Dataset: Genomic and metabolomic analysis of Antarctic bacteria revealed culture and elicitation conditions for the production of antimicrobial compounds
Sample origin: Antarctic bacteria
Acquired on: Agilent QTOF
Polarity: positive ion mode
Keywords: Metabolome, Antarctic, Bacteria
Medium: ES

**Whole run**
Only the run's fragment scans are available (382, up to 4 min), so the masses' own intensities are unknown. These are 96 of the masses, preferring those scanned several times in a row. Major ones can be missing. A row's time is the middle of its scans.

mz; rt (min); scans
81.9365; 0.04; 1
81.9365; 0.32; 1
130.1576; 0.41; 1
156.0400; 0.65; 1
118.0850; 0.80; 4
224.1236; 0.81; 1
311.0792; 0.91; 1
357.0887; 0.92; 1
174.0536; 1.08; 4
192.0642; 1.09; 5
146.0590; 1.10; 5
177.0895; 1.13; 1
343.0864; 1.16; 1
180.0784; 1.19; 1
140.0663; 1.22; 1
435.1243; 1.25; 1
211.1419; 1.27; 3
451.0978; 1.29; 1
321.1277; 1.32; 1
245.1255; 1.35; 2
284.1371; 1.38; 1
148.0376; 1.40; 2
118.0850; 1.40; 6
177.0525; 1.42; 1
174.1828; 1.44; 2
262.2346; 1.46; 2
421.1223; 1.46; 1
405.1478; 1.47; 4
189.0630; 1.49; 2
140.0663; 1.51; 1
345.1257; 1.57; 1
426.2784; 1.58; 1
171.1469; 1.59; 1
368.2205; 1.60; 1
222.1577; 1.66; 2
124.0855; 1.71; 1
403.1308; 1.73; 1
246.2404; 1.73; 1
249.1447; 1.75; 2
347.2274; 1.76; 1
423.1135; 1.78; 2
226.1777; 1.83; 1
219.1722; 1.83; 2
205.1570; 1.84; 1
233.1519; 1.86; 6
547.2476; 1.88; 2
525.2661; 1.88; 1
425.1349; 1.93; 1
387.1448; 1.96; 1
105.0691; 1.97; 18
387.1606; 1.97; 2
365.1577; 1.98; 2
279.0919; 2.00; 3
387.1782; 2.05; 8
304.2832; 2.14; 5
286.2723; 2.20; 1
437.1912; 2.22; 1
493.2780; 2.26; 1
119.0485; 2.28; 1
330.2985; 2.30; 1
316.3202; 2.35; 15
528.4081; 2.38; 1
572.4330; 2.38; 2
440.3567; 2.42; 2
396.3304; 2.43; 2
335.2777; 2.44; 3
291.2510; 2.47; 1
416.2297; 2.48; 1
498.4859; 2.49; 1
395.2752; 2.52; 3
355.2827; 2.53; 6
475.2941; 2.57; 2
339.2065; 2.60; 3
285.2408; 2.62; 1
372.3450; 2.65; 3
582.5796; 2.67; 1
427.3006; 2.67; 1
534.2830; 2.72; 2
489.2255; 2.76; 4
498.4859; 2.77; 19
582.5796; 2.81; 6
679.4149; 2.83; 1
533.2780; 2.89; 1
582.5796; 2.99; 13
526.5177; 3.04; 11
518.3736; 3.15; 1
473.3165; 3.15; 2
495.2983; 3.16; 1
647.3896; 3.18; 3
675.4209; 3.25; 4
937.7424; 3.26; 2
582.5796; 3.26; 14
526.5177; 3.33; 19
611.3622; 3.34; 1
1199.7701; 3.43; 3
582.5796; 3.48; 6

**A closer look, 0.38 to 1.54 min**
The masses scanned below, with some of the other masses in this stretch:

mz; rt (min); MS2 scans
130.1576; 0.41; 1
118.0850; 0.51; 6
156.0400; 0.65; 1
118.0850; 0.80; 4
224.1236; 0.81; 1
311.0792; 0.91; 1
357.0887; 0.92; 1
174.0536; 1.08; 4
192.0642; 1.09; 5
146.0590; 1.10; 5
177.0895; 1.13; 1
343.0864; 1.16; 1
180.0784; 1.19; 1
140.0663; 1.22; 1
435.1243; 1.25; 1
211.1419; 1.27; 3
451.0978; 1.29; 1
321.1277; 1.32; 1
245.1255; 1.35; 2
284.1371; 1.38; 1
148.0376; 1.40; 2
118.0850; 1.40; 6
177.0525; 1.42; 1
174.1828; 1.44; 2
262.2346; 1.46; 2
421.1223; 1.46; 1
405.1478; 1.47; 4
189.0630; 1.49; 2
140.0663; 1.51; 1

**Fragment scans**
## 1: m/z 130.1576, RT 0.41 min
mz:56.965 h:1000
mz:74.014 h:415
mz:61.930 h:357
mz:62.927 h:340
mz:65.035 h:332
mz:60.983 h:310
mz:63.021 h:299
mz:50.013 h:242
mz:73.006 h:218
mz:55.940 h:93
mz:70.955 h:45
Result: Tentative composition C8H20N+. A better scan would help confirm this. Some main peaks are unassigned, so the spectrum may be mixed.

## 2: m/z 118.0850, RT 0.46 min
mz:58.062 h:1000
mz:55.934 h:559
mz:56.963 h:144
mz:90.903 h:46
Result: Composition C5H12NO2+; not identified further. A better scan would help confirm this. Some main peaks are unassigned, so the spectrum may be mixed.

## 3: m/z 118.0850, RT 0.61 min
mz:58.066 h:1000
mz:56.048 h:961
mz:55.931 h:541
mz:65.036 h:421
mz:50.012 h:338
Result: Composition C5H12NO2+; not identified further. A better scan would help confirm this.
Peak formulas, by exact mass:
  m/z 58.066 C3H8N+ (loss of C2H4O2)
  m/z 56.048 C3H6N+ (loss of C2H6O2)

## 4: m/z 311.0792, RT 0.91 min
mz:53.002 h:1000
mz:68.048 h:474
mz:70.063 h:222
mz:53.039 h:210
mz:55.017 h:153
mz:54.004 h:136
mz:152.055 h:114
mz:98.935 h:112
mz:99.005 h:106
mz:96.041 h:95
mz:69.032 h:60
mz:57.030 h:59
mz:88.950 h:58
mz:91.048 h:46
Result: By mass alone: 55.017 C3H3O+, 53.039 C4H5+.

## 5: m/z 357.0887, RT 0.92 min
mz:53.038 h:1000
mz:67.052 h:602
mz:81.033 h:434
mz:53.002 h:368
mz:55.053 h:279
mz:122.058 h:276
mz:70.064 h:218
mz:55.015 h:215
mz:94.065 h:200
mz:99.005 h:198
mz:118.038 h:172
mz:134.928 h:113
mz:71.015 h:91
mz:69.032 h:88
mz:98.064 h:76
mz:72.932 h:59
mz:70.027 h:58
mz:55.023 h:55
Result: By mass alone: 94.065 C6H8N+, 70.064 C4H8N+, 70.027 C3H4NO+, 55.053 C4H7+. Formula candidates: C12H18N2NaO9+ 0.35.

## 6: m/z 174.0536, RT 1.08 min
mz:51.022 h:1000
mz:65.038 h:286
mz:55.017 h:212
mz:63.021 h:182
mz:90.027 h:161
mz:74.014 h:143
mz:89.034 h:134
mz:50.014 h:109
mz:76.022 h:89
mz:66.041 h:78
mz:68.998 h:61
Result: Tentative composition C10H8NO2+. A better scan would help confirm this.
Peak formulas, by exact mass:
  m/z 68.998 C3HO2+
  m/z 65.038 C5H5+
  m/z 55.017 C3H3O+
  m/z 51.022 C4H3+

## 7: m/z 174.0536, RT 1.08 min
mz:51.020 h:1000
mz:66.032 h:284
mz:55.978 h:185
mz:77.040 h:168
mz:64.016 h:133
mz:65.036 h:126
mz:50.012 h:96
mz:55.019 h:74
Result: Tentative composition C10H8NO2+. A better scan would help confirm this. Some main peaks are unassigned, so the spectrum may be mixed.

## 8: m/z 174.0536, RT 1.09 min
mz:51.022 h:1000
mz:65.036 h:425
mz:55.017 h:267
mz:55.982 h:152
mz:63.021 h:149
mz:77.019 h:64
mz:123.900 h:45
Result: Tentative composition C10H8NO2+. A better scan would help confirm this.
Peak formulas, by exact mass:
  m/z 63.021 C5H3+
  m/z 55.017 C3H3O+
  m/z 51.022 C4H3+

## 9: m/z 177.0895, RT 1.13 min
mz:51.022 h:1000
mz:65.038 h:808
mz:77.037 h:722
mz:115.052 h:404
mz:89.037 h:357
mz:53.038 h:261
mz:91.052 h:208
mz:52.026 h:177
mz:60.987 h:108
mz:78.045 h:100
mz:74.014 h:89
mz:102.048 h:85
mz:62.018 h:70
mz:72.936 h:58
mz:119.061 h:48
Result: Likely formula C11H12O2 ([M+H]+, ion C11H13O2+).
Peak formulas, by exact mass:
  m/z 115.052 C9H7+ (loss of C2H6O2)
  m/z 89.037 C7H5+ (loss of C4H8O2)
  m/z 77.037 C6H5+
  m/z 65.038 C5H5+
  m/z 53.038 C4H5+
  m/z 51.022 C4H3+

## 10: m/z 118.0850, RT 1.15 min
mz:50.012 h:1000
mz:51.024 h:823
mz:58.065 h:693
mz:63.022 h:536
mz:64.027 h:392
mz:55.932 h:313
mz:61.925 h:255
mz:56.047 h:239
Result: Composition C5H12NO2+; not identified further. A better scan would help confirm this. Some main peaks are unassigned, so the spectrum may be mixed.

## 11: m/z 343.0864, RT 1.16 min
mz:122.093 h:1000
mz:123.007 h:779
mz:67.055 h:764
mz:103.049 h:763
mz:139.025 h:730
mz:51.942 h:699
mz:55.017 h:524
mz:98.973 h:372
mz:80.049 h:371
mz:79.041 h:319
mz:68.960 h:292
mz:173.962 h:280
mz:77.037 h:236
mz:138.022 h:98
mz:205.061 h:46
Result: By mass alone: 67.055 C5H7+, 55.017 C3H3O+.

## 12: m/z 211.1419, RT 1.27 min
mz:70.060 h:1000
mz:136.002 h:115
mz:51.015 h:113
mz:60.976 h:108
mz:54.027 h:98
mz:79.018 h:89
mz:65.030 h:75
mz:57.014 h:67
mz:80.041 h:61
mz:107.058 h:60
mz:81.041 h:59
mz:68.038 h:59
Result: Composition C11H19N2O2+; not identified further. A better scan would help confirm this. Some main peaks are unassigned, so the spectrum may be mixed.

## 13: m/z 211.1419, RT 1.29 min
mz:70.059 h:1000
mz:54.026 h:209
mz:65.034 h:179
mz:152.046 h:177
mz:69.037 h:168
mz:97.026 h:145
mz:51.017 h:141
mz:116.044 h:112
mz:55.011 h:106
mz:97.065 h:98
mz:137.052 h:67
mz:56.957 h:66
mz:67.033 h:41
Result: Composition C11H19N2O2+; not identified further. A better scan would help confirm this. Some main peaks are unassigned, so the spectrum may be mixed.

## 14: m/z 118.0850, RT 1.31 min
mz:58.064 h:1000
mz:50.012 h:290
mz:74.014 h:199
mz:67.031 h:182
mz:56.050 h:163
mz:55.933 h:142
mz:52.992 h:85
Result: Composition C5H12NO2+; not identified further. Class: Carboxylic acids and derivatives. A better scan would help confirm this.
Peak formulas, by exact mass:
  m/z 58.064 C3H8N+ (loss of C2H4O2)
  m/z 56.050 C3H6N+ (loss of C2H6O2)

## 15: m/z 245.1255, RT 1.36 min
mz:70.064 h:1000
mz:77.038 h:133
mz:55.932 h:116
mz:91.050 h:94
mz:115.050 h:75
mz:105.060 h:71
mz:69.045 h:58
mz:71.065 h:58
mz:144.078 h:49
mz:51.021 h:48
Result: Tentatively cyclo(L-Phe-D-Pro), O=C1NC(Cc2ccccc2)C(=O)N2CCCC12 or a related isomer (C14H16N2O2, [M+H]+).
Peak formulas, by exact mass:
  m/z 115.050 C4H7N2O2+
  m/z 91.050 C2H7N2O2+
  m/z 77.038 C6H5+
  m/z 70.064 C4H8N+
  m/z 69.045 C3H5N2+
  m/z 51.021 C4H3+

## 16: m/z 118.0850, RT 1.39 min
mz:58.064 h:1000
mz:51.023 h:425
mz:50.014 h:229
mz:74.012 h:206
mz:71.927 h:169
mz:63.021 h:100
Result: Tentative composition C5H12NO2+.
Peak formulas, by exact mass:
  m/z 58.064 C3H8N+ (loss of C2H4O2)
  m/z 51.023 C4H3+

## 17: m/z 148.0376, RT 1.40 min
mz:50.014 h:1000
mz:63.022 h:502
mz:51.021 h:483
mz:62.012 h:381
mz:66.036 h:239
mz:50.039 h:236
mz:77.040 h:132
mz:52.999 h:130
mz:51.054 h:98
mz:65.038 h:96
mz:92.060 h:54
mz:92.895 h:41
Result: Composition C8H6NO2+; not identified further. A better scan would help confirm this.
Peak formulas, by exact mass:
  m/z 77.040 C6H5+ (loss of C2HNO2)
  m/z 65.038 C5H5+ (loss of C3HNO2)
  m/z 63.022 C5H3+ (loss of C3H3NO2)

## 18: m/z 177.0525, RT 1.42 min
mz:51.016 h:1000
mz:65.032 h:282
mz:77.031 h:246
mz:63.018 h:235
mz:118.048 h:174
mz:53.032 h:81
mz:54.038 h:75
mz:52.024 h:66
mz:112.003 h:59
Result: Tentative composition C10H9O3+. A better scan would help confirm this. Some main peaks are unassigned, so the spectrum may be mixed.

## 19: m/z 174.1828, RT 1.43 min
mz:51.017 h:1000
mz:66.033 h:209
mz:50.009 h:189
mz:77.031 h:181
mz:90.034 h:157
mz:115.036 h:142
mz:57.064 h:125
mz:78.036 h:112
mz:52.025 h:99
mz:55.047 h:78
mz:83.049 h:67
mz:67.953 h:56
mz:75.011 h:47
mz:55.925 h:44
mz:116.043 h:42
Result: Tentative composition C10H24NO+. A better scan would help confirm this. Some main peaks are unassigned, so the spectrum may be mixed.

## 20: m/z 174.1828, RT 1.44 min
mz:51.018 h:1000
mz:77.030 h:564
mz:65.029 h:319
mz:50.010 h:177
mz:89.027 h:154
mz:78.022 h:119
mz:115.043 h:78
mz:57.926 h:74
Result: Tentative composition C10H24NO+. A better scan would help confirm this. Some main peaks are unassigned, so the spectrum may be mixed.

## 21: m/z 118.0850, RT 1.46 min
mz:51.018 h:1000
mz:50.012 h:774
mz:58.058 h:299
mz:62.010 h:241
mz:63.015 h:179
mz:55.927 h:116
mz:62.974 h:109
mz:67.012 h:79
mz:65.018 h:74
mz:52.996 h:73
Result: Composition C5H12NO2+; not identified further. A better scan would help confirm this. Some main peaks are unassigned, so the spectrum may be mixed.

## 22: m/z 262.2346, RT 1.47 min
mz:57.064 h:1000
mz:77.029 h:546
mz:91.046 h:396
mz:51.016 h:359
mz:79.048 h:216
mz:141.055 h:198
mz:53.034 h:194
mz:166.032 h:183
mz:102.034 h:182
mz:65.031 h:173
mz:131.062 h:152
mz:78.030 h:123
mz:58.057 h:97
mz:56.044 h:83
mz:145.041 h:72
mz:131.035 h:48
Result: Tentative composition C14H32NO3+. A better scan would help confirm this. Some main peaks are unassigned, so the spectrum may be mixed.

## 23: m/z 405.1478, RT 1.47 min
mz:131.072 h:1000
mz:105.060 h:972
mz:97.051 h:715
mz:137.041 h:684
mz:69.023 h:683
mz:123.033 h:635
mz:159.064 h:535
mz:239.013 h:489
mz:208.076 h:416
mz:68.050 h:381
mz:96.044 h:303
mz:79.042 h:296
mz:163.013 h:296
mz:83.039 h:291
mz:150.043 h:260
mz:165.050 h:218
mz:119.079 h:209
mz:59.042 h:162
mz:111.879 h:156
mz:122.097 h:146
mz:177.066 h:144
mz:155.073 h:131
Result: By mass alone: 122.097 C8H12N+, 68.050 C4H6N+.

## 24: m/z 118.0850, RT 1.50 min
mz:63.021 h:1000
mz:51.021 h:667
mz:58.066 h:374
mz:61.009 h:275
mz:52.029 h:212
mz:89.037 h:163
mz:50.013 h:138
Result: Composition C5H12NO2+; not identified further. A better scan would help confirm this.

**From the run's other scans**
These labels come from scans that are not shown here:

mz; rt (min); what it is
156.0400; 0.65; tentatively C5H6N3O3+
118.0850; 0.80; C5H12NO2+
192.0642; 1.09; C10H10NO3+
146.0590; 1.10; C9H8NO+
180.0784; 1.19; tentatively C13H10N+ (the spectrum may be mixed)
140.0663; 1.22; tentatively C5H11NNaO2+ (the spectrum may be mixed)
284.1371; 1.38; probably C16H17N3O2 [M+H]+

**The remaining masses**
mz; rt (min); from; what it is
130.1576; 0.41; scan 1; tentatively C8H20N+ (the spectrum may be mixed)
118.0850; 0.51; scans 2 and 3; probably C5H12NO2+ (the spectrum may be mixed)
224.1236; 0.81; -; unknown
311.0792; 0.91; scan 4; unknown
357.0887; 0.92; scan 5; unknown
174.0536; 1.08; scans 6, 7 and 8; tentatively C10H8NO2+
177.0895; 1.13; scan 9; probably C11H12O2 [M+H]+
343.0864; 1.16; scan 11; unknown
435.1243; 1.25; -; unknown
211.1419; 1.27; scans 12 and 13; probably C11H19N2O2+ (the spectrum may be mixed)
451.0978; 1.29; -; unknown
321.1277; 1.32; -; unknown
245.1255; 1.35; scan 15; tentatively cyclo(L-Phe-D-Pro) or an isomer, C14H16N2O2 [M+H]+
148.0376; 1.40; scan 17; probably C8H6NO2+
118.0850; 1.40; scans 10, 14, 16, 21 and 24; probably C5H12NO2+ (the spectrum may be mixed)
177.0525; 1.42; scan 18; tentatively C10H9O3+ (the spectrum may be mixed)
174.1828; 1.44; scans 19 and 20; tentatively C10H24NO+ (the spectrum may be mixed)
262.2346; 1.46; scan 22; tentatively C14H32NO3+ (the spectrum may be mixed)
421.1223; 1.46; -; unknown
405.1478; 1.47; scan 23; unknown
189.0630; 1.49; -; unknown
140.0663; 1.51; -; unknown